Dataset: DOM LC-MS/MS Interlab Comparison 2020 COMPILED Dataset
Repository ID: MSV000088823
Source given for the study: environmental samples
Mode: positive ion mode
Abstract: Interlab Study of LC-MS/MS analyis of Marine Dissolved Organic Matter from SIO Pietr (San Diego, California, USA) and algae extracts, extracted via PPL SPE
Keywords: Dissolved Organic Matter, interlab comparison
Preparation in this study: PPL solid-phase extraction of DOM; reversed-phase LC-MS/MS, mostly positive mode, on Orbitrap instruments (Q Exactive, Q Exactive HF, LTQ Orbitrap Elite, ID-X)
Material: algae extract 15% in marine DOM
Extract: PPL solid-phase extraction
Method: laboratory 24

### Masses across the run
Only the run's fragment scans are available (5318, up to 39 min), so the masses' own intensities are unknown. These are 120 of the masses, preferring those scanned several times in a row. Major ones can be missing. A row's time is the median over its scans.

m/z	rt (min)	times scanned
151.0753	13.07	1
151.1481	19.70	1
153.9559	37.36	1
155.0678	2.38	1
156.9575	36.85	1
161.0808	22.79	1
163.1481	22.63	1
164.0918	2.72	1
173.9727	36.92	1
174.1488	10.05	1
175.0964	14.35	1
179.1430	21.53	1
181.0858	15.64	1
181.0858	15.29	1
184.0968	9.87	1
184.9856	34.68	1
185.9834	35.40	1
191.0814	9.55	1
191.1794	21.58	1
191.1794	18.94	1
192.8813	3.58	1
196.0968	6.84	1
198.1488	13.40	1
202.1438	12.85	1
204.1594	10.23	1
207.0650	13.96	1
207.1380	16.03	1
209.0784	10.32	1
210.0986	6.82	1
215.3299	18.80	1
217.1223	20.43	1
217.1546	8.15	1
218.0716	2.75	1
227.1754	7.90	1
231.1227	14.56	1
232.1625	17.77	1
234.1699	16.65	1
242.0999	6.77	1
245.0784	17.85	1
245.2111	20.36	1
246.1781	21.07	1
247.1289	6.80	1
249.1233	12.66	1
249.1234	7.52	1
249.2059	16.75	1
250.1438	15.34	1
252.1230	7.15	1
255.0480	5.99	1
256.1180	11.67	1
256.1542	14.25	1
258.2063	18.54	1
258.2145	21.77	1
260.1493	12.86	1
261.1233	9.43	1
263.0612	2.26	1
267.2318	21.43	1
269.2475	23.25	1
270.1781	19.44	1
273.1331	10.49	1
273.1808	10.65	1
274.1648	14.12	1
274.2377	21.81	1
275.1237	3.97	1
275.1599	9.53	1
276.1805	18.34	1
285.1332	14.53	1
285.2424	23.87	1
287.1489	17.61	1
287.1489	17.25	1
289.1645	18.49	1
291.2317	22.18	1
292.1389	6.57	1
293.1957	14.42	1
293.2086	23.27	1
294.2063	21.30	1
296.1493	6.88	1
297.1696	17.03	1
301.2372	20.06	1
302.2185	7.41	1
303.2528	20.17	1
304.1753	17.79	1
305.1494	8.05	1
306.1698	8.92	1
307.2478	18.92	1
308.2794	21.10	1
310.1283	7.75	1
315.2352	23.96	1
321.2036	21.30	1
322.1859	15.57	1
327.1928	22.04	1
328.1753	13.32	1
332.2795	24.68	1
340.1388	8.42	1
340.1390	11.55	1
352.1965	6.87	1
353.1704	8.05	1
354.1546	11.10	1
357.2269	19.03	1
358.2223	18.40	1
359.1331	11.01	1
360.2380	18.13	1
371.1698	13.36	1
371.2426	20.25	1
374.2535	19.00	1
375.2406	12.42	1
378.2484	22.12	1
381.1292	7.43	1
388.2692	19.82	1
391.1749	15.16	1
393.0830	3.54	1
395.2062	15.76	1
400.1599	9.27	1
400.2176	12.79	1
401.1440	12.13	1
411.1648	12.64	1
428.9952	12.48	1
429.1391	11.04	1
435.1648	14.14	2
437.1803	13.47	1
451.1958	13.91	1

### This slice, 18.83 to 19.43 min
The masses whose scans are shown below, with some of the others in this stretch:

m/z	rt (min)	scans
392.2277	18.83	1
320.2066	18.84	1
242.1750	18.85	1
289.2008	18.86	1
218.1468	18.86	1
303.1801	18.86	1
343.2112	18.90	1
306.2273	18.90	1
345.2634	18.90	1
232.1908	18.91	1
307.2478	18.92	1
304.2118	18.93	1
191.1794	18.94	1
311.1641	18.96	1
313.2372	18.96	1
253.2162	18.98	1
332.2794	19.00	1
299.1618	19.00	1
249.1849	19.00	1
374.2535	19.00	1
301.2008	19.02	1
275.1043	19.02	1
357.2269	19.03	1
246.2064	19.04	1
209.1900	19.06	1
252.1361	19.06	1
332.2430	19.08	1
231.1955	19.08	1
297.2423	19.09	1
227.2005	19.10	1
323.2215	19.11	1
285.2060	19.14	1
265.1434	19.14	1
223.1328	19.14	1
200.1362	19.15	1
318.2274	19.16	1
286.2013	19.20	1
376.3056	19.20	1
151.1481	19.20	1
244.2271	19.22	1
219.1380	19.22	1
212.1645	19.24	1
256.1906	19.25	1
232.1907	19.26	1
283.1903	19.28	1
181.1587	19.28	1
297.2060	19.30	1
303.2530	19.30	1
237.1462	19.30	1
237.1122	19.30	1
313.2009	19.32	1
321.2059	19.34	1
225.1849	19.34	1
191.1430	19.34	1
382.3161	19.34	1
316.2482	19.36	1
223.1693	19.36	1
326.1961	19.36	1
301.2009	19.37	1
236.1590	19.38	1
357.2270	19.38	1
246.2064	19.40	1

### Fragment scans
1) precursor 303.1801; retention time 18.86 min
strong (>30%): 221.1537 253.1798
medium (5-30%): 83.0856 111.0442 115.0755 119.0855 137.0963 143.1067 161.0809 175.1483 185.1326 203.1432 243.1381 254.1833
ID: Composition C15H27O6+; not identified further.
Peak formulas, by exact mass: 221.1537: C14H21O2+ | 203.1432: C14H19O+ | 185.1326: C14H17+ | 175.1483: C13H19+ | 161.0809: C7H13O4+ | 143.1067: C8H15O2+ | 137.0963: C9H13O+ | 119.0855: C9H11+ | 115.0755: C6H11O2+ | 111.0442: C6H7O2+ | 83.0856: C6H11+

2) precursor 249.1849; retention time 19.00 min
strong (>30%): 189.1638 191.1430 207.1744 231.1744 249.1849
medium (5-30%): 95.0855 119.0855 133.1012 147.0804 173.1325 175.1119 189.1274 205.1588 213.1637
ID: Composition C16H25O2+; not identified further.
Peak formulas, by exact mass: 249.1849: precursor | 231.1744: C16H23O+ | 213.1637: C16H21+ | 207.1744: C14H23O+ | 205.1588: C14H21O+ | 191.1430: C13H19O+ | 189.1638: C14H21+ | 189.1274: C13H17O+ | 175.1119: C12H15O+ | 173.1325: C13H17+ | 147.0804: C10H11O+ | 133.1012: C10H13+ | 119.0855: C9H11+ | 95.0855: C7H11+

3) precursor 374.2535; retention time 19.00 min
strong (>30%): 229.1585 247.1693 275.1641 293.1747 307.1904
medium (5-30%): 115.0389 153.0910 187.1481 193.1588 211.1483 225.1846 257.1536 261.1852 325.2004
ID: Composition C19H36NO6+; not identified further.
Peak formulas, by exact mass: 325.2004: C18H29O5+ | 307.1904: C18H27O4+ | 293.1747: C17H25O4+ | 275.1641: C17H23O3+ | 261.1852: C17H25O2+ | 257.1536: C17H21O2+ | 247.1693: C16H23O2+ | 229.1585: C16H21O+ | 225.1846: C14H25O2+ | 211.1483: C16H19+ | 193.1588: C13H21O+ | 187.1481: C14H19+ | 153.0910: C9H13O2+ | 115.0389: C5H7O3+

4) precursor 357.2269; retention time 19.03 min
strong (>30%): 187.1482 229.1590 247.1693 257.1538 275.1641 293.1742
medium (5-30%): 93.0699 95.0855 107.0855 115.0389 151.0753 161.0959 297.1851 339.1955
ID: Ion C19H33O6+, likely [M+H]+ of C19H32O6; structure open.
Peak formulas, by exact mass: 293.1742: C17H25O4+ | 275.1641: C17H23O3+ | 257.1538: C17H21O2+ | 247.1693: C16H23O2+ | 229.1590: C16H21O+ | 187.1482: C14H19+ | 161.0959: C11H13O+ | 151.0753: C9H11O2+ | 115.0389: C5H7O3+ | 107.0855: C8H11+ | 95.0855: C7H11+ | 93.0699: C7H9+

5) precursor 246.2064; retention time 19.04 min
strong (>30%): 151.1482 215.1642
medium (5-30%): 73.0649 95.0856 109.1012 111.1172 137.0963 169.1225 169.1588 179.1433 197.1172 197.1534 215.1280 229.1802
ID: Composition C13H28NO3+; not identified further.
Peak formulas, by exact mass: 229.1802: C13H25O3+ | 215.1642: C12H23O3+ | 197.1534: C12H21O2+ | 179.1433: C12H19O+ | 169.1588: C11H21O+ | 169.1225: C10H17O2+ | 151.1482: C11H19+ | 111.1172: C8H15+ | 109.1012: C8H13+ | 95.0856: C7H11+ | 73.0649: C4H9O+

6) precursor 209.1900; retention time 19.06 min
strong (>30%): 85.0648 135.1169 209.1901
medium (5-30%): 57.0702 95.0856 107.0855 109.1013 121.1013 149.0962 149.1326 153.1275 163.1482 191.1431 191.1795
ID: Composition C14H25O+; not identified further.
Peak formulas, by exact mass: 209.1901: precursor | 191.1795: C14H23+ | 163.1482: C12H19+ | 153.1275: C10H17O+ | 149.1326: C11H17+ | 135.1169: C10H15+ | 121.1013: C9H13+ | 109.1013: C8H13+ | 107.0855: C8H11+ | 95.0856: C7H11+ | 85.0648: C5H9O+ | 57.0702: C4H9+

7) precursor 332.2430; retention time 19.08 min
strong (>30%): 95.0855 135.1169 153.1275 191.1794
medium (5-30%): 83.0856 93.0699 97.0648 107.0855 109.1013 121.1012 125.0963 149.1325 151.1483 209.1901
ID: Composition C17H34NO5+; not identified further.
Peak formulas, by exact mass: 209.1901: C14H25O+ | 191.1794: C14H23+ | 153.1275: C10H17O+ | 151.1483: C11H19+ | 149.1325: C11H17+ | 135.1169: C10H15+ | 125.0963: C8H13O+ | 121.1012: C9H13+ | 109.1013: C8H13+ | 107.0855: C8H11+ | 97.0648: C6H9O+ | 95.0855: C7H11+ | 93.0699: C7H9+ | 83.0856: C6H11+

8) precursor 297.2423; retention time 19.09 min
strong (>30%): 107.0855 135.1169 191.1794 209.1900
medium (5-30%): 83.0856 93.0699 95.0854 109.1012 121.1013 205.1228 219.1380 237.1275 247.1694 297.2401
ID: Composition C18H33O3+; not identified further.
Peak formulas, by exact mass: 297.2401: precursor | 209.1900: C14H25O+ | 191.1794: C14H23+ | 135.1169: C10H15+ | 121.1013: C9H13+ | 109.1012: C8H13+ | 107.0855: C8H11+ | 95.0854: C7H11+ | 93.0699: C7H9+ | 83.0856: C6H11+

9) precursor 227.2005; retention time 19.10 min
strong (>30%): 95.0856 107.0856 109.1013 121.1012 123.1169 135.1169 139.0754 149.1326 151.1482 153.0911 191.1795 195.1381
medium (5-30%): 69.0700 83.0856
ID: Ion C14H27O2+, likely [M+H]+ of C14H26O2; structure open.
Peak formulas, by exact mass: 191.1795: C14H23+ | 151.1482: C11H19+ | 149.1326: C11H17+ | 123.1169: C9H15+ | 121.1012: C9H13+ | 109.1013: C8H13+ | 107.0856: C8H11+ | 95.0856: C7H11+ | 83.0856: C6H11+ | 69.0700: C5H9+

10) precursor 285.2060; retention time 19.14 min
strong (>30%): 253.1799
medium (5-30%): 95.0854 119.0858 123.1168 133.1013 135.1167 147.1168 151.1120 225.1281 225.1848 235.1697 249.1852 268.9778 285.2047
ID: Ion C16H29O4+, likely [M+H]+ of C16H28O4; structure open.
Peak formulas, by exact mass: 285.2047: precursor | 253.1799: C15H25O3+ | 249.1852: C16H25O2+ | 235.1697: C15H23O2+ | 225.1848: C14H25O2+ | 151.1120: C10H15O+ | 147.1168: C11H15+ | 135.1167: C10H15+ | 133.1013: C10H13+ | 123.1168: C9H15+ | 119.0858: C9H11+ | 95.0854: C7H11+

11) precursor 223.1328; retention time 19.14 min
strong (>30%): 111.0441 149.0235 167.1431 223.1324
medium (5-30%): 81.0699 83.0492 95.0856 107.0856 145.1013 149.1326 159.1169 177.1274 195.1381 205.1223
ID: Composition C13H19O3+; not identified further.
Peak formulas, by exact mass: 223.1324: precursor | 205.1223: C13H17O2+ | 195.1381: C12H19O2+ | 177.1274: C12H17O+ | 167.1431: C11H19O+ | 159.1169: C12H15+ | 149.1326: C11H17+ | 145.1013: C11H13+ | 111.0441: C6H7O2+ | 107.0856: C8H11+ | 95.0856: C7H11+ | 83.0492: C5H7O+ | 81.0699: C6H9+

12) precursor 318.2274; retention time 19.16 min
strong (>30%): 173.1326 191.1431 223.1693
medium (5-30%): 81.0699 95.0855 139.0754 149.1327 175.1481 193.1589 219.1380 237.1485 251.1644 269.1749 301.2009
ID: Composition C16H32NO5+; not identified further.
Peak formulas, by exact mass: 301.2009: C16H29O5+ | 269.1749: C15H25O4+ | 251.1644: C15H23O3+ | 237.1485: C14H21O3+ | 223.1693: C14H23O2+ | 219.1380: C14H19O2+ | 193.1589: C13H21O+ | 191.1431: C13H19O+ | 175.1481: C13H19+ | 173.1326: C13H17+ | 149.1327: C11H17+ | 139.0754: C8H11O2+ | 95.0855: C7H11+ | 81.0699: C6H9+

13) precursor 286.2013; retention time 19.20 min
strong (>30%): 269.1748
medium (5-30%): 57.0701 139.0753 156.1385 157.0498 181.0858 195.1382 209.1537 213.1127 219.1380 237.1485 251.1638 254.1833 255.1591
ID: Composition C15H28NO4+; not identified further.
Peak formulas, by exact mass: 269.1748: C15H25O4+ | 255.1591: C14H23O4+ | 251.1638: C15H23O3+ | 237.1485: C14H21O3+ | 219.1380: C14H19O2+ | 213.1127: C11H17O4+ | 209.1537: C13H21O2+ | 195.1382: C12H19O2+ | 157.0498: C7H9O4+ | 156.1385: C9H18NO+ | 139.0753: C8H11O2+ | 57.0701: C4H9+

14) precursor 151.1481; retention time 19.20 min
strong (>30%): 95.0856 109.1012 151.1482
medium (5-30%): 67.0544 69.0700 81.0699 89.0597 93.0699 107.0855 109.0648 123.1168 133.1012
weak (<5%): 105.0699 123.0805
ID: Composition C11H19+; not identified further.
Peak formulas, by exact mass: 151.1482: precursor | 123.1168: C9H15+ | 109.1012: C8H13+ | 107.0855: C8H11+ | 95.0856: C7H11+ | 93.0699: C7H9+ | 81.0699: C6H9+ | 69.0700: C5H9+ | 67.0544: C5H7+

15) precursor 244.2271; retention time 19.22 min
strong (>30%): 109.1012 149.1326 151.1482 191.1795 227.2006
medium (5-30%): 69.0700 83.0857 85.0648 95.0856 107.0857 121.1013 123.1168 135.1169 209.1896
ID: Composition C14H30NO2+; not identified further.
Peak formulas, by exact mass: 227.2006: C14H27O2+ | 209.1896: C14H25O+ | 191.1795: C14H23+ | 151.1482: C11H19+ | 149.1326: C11H17+ | 123.1168: C9H15+ | 121.1013: C9H13+ | 109.1012: C8H13+ | 107.0857: C8H11+ | 95.0856: C7H11+ | 85.0648: C5H9O+ | 83.0857: C6H11+ | 69.0700: C5H9+

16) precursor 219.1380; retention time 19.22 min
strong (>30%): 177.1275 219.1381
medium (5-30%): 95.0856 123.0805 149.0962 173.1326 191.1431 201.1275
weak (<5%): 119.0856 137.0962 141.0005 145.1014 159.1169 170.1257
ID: Composition C14H19O2+; not identified further.
Peak formulas, by exact mass: 219.1381: precursor | 201.1275: C14H17O+ | 191.1431: C13H19O+ | 177.1275: C12H17O+ | 173.1326: C13H17+ | 159.1169: C12H15+ | 149.0962: C10H13O+ | 137.0962: C9H13O+ | 123.0805: C8H11O+ | 95.0856: C7H11+

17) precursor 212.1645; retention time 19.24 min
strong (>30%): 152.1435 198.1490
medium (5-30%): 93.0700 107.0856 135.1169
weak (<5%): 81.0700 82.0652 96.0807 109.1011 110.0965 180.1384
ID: Composition C12H22NO2+; not identified further.
Peak formulas, by exact mass: 198.1490: C11H20NO2+ | 180.1384: C11H18NO+ | 152.1435: C10H18N+ | 135.1169: C10H15+ | 107.0856: C8H11+ | 93.0700: C7H9+

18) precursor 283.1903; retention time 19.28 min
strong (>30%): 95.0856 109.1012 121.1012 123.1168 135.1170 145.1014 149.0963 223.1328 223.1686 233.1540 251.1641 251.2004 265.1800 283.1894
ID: Ion C16H27O4+, likely [M+H]+ of C16H26O4; structure open.
Peak formulas, by exact mass: 283.1894: precursor | 265.1800: C16H25O3+ | 251.1641: C15H23O3+ | 233.1540: C15H21O2+ | 223.1686: C14H23O2+ | 223.1328: C13H19O3+ | 149.0963: C10H13O+ | 145.1014: C11H13+ | 135.1170: C10H15+ | 123.1168: C9H15+ | 121.1012: C9H13+ | 109.1012: C8H13+ | 95.0856: C7H11+

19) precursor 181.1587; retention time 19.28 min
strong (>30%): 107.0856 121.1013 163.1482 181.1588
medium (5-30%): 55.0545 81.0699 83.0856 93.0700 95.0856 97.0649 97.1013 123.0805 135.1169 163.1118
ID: Composition C12H21O+; not identified further.
Peak formulas, by exact mass: 181.1588: precursor | 163.1482: C12H19+ | 135.1169: C10H15+ | 123.0805: C8H11O+ | 121.1013: C9H13+ | 107.0856: C8H11+ | 97.1013: C7H13+ | 97.0649: C6H9O+ | 95.0856: C7H11+ | 93.0700: C7H9+ | 83.0856: C6H11+ | 81.0699: C6H9+ | 55.0545: C4H7+

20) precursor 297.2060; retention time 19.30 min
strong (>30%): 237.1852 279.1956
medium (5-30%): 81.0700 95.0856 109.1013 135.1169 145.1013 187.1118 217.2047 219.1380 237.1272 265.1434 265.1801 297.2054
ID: Composition C17H29O4+; not identified further.
Peak formulas, by exact mass: 297.2054: precursor | 279.1956: C17H27O3+ | 265.1801: C16H25O3+ | 237.1852: C15H25O2+ | 219.1380: C14H19O2+ | 145.1013: C11H13+ | 135.1169: C10H15+ | 109.1013: C8H13+ | 95.0856: C7H11+ | 81.0700: C6H9+

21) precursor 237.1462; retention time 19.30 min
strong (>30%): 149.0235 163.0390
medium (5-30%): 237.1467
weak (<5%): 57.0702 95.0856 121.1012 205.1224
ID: Ion formula probably C12H22NaO3+. This scan alone may not settle the call. Much of the strong signal is not assigned to this ion.

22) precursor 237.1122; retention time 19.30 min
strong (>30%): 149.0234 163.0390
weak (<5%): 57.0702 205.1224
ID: [M+H]+ of C13H16O4; probably Butyl methyl phthalate, CCCCOC(=O)c1ccccc1C(=O)OC or a near isomer. Likely class: Benzene and substituted derivatives.
Peak formulas, by exact mass: 163.0390: C9H7O3+ | 149.0234: C8H5O3+

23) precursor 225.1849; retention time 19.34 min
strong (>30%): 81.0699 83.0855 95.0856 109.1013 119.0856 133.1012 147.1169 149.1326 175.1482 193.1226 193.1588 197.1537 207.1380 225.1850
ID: Composition C14H25O2+; not identified further.
Peak formulas, by exact mass: 225.1850: precursor | 197.1537: C12H21O2+ | 193.1588: C13H21O+ | 175.1482: C13H19+ | 149.1326: C11H17+ | 147.1169: C11H15+ | 119.0856: C9H11+ | 109.1013: C8H13+ | 95.0856: C7H11+ | 83.0855: C6H11+ | 81.0699: C6H9+

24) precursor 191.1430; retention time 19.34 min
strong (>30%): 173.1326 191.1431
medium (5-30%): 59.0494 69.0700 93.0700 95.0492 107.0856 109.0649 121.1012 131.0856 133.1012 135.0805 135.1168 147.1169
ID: Composition C13H19O+; not identified further.
Peak formulas, by exact mass: 191.1431: precursor | 173.1326: C13H17+ | 147.1169: C11H15+ | 135.1168: C10H15+ | 135.0805: C9H11O+ | 133.1012: C10H13+ | 131.0856: C10H11+ | 121.1012: C9H13+ | 109.0649: C7H9O+ | 107.0856: C8H11+ | 95.0492: C6H7O+ | 93.0700: C7H9+ | 69.0700: C5H9+ | 59.0494: C3H7O+

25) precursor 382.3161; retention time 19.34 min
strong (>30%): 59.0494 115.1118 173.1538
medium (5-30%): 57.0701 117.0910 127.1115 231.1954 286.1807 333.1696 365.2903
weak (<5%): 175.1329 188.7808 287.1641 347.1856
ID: Ion C19H44NO6+, likely [M+NH4]+ of C19H40O6; structure open. Likely class: Organooxygen compounds.
Chance of each structure for C19H40O6 [M+NH4]+: 0.21 5,8,11,14-tetramethyl-4,7,10,13,16-pentaoxaicosan-2-ol, CCCCOCC(C)OCC(C)OCC(C)OCC(C)OCC(C)O | 0.10 CCCCOC(C)COC(C)COC(C)COC(C)COC(C)CO | 0.06 CC(C)COC(C)COC(C)COC(C)COC(C)COC(C)CO | 0.63 other
Peak formulas, by exact mass: 365.2903: C19H41O6+ | 175.1329: C9H19O3+ | 173.1538: C10H21O2+ | 127.1115: C8H15O+ | 117.0910: C6H13O2+ | 115.1118: C7H15O+ | 59.0494: C3H7O+ | 57.0701: C4H9+

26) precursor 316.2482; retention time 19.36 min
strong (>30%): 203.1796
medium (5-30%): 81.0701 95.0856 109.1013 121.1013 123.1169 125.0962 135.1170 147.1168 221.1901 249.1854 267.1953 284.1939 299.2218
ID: Composition C17H34NO4+; not identified further.
Peak formulas, by exact mass: 299.2218: C17H31O4+ | 267.1953: C16H27O3+ | 249.1854: C16H25O2+ | 221.1901: C15H25O+ | 203.1796: C15H23+ | 147.1168: C11H15+ | 135.1170: C10H15+ | 125.0962: C8H13O+ | 123.1169: C9H15+ | 121.1013: C9H13+ | 109.1013: C8H13+ | 95.0856: C7H11+ | 81.0701: C6H9+

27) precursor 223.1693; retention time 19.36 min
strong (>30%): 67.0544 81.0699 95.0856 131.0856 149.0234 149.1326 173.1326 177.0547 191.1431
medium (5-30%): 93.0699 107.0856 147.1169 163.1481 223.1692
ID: Composition C14H23O2+; not identified further.
Peak formulas, by exact mass: 223.1692: precursor | 191.1431: C13H19O+ | 173.1326: C13H17+ | 163.1481: C12H19+ | 149.1326: C11H17+ | 147.1169: C11H15+ | 107.0856: C8H11+ | 95.0856: C7H11+ | 93.0699: C7H9+ | 81.0699: C6H9+ | 67.0544: C5H7+

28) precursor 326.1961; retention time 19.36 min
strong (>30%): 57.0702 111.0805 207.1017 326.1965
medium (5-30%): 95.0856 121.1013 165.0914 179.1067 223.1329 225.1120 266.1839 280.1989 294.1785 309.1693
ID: Ion formula probably C17H28NO5+.
Peak formulas, by exact mass: 326.1965: precursor | 309.1693: C17H25O5+ | 225.1120: C12H17O4+ | 223.1329: C13H19O3+ | 207.1017: C12H15O3+ | 179.1067: C11H15O2+ | 165.0914: C10H13O2+ | 121.1013: C9H13+ | 111.0805: C7H11O+ | 95.0856: C7H11+ | 57.0702: C4H9+

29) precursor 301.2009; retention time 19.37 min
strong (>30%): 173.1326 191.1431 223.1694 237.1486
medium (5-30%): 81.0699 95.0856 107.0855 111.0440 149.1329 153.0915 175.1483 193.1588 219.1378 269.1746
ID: Ion C16H29O5+, likely [M+H]+ of C16H28O5; structure open.
Peak formulas, by exact mass: 269.1746: C15H25O4+ | 237.1486: C14H21O3+ | 223.1694: C14H23O2+ | 219.1378: C14H19O2+ | 193.1588: C13H21O+ | 191.1431: C13H19O+ | 175.1483: C13H19+ | 173.1326: C13H17+ | 153.0915: C9H13O2+ | 149.1329: C11H17+ | 111.0440: C6H7O2+ | 107.0855: C8H11+ | 95.0856: C7H11+ | 81.0699: C6H9+

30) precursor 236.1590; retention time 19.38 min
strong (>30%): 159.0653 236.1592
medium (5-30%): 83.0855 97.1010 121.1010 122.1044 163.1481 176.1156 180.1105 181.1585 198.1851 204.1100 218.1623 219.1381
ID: Fragments with one fitting formula: 163.1481 C12H19+.

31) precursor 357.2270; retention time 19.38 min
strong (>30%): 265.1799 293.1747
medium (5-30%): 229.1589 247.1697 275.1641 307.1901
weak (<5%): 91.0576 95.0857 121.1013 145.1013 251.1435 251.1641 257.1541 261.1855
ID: Ion C19H33O6+, likely [M+H]+ of C19H32O6; structure open.
Peak formulas, by exact mass: 307.1901: C18H27O4+ | 293.1747: C17H25O4+ | 275.1641: C17H23O3+ | 265.1799: C16H25O3+ | 261.1855: C17H25O2+ | 257.1541: C17H21O2+ | 251.1641: C15H23O3+ | 247.1697: C16H23O2+ | 229.1589: C16H21O+ | 145.1013: C11H13+ | 121.1013: C9H13+ | 95.0857: C7H11+

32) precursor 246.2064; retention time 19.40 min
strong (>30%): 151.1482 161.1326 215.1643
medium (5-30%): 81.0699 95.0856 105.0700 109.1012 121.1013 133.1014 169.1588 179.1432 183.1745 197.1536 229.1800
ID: Composition C13H28NO3+; not identified further.
Peak formulas, by exact mass: 229.1800: C13H25O3+ | 215.1643: C12H23O3+ | 197.1536: C12H21O2+ | 183.1745: C12H23O+ | 179.1432: C12H19O+ | 169.1588: C11H21O+ | 161.1326: C12H17+ | 151.1482: C11H19+ | 133.1014: C10H13+ | 121.1013: C9H13+ | 109.1012: C8H13+ | 105.0700: C8H9+ | 95.0856: C7H11+ | 81.0699: C6H9+

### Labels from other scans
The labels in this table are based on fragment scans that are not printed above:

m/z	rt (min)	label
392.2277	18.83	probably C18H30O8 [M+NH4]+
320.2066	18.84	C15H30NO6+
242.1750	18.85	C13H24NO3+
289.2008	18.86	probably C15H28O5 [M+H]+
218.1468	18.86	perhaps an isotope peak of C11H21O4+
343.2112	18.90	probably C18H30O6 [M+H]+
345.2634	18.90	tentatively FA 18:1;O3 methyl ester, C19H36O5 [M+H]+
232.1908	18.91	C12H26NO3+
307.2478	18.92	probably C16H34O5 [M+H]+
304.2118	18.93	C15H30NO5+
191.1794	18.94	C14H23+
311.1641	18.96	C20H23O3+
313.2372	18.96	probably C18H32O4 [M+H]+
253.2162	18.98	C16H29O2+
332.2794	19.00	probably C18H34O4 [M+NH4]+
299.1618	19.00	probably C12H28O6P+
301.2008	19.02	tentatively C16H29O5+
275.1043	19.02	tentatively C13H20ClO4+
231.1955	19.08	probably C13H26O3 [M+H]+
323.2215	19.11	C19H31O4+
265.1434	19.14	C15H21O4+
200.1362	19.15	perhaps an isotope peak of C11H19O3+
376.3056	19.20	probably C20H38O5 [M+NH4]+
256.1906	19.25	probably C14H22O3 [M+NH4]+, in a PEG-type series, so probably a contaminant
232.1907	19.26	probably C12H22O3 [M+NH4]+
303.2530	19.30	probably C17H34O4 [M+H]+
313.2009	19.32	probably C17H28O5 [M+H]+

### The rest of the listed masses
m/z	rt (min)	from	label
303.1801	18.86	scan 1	C15H27O6+
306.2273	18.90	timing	probably [M+NH4]+ of the molecule that gives 289.2008 (C15H28O5)
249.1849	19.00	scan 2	C16H25O2+
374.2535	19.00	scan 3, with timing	probably [M+NH4]+ of the molecule that gives 357.2269 (C19H32O6)
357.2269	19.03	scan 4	probably C19H32O6 [M+H]+
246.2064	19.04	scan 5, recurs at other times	C13H28NO3+ (perhaps background, or a peak's tail)
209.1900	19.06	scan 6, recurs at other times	C14H25O+ (perhaps background, or a peak's tail)
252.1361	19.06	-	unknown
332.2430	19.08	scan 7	C17H34NO5+
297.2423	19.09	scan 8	C18H33O3+
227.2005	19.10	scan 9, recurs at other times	probably C14H26O2 [M+H]+ (perhaps background, or a peak's tail)
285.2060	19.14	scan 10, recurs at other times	probably C16H28O4 [M+H]+ (perhaps background, or a peak's tail)
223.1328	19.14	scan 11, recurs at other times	C13H19O3+ (perhaps background, or a peak's tail)
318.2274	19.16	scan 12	C16H32NO5+
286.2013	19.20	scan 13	C15H28NO4+
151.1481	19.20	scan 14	C11H19+
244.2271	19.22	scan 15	C14H30NO2+
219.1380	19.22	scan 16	C14H19O2+
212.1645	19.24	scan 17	C12H22NO2+, in a PEG-type series, so probably a contaminant
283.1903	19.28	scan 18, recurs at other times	probably C16H26O4 [M+H]+ (perhaps background, or a peak's tail)
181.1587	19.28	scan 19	C12H21O+
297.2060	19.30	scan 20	C17H29O4+
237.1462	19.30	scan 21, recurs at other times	tentatively C12H22NaO3+ (the spectrum may be mixed) (perhaps background, or a peak's tail)
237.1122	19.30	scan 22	likely Butyl methyl phthalate or an isomer, C13H16O4 [M+H]+, usually a lab contaminant
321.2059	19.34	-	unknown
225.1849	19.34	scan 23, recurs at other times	C14H25O2+ (perhaps background, or a peak's tail)
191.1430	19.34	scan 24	C13H19O+
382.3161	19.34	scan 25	probably C19H40O6 [M+NH4]+
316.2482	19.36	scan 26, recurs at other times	C17H34NO4+ (perhaps background, or a peak's tail)
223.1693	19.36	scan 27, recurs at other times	C14H23O2+ (perhaps background, or a peak's tail)
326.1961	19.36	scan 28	tentatively C17H28NO5+
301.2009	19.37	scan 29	probably C16H28O5 [M+H]+
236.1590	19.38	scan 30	unknown
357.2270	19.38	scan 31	probably C19H32O6 [M+H]+
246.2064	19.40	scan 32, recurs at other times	C13H28NO3+ (perhaps background, or a peak's tail)

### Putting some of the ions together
- At 18.86 min, 2 masses probably come from one molecule, C15H28O5: 289.2008 [M+H]+ and 306.2273 [M+NH4]+.
- At 19.03 min, 2 masses probably come from one molecule, C19H32O6: 357.2269 [M+H]+ and 374.2535 [M+NH4]+.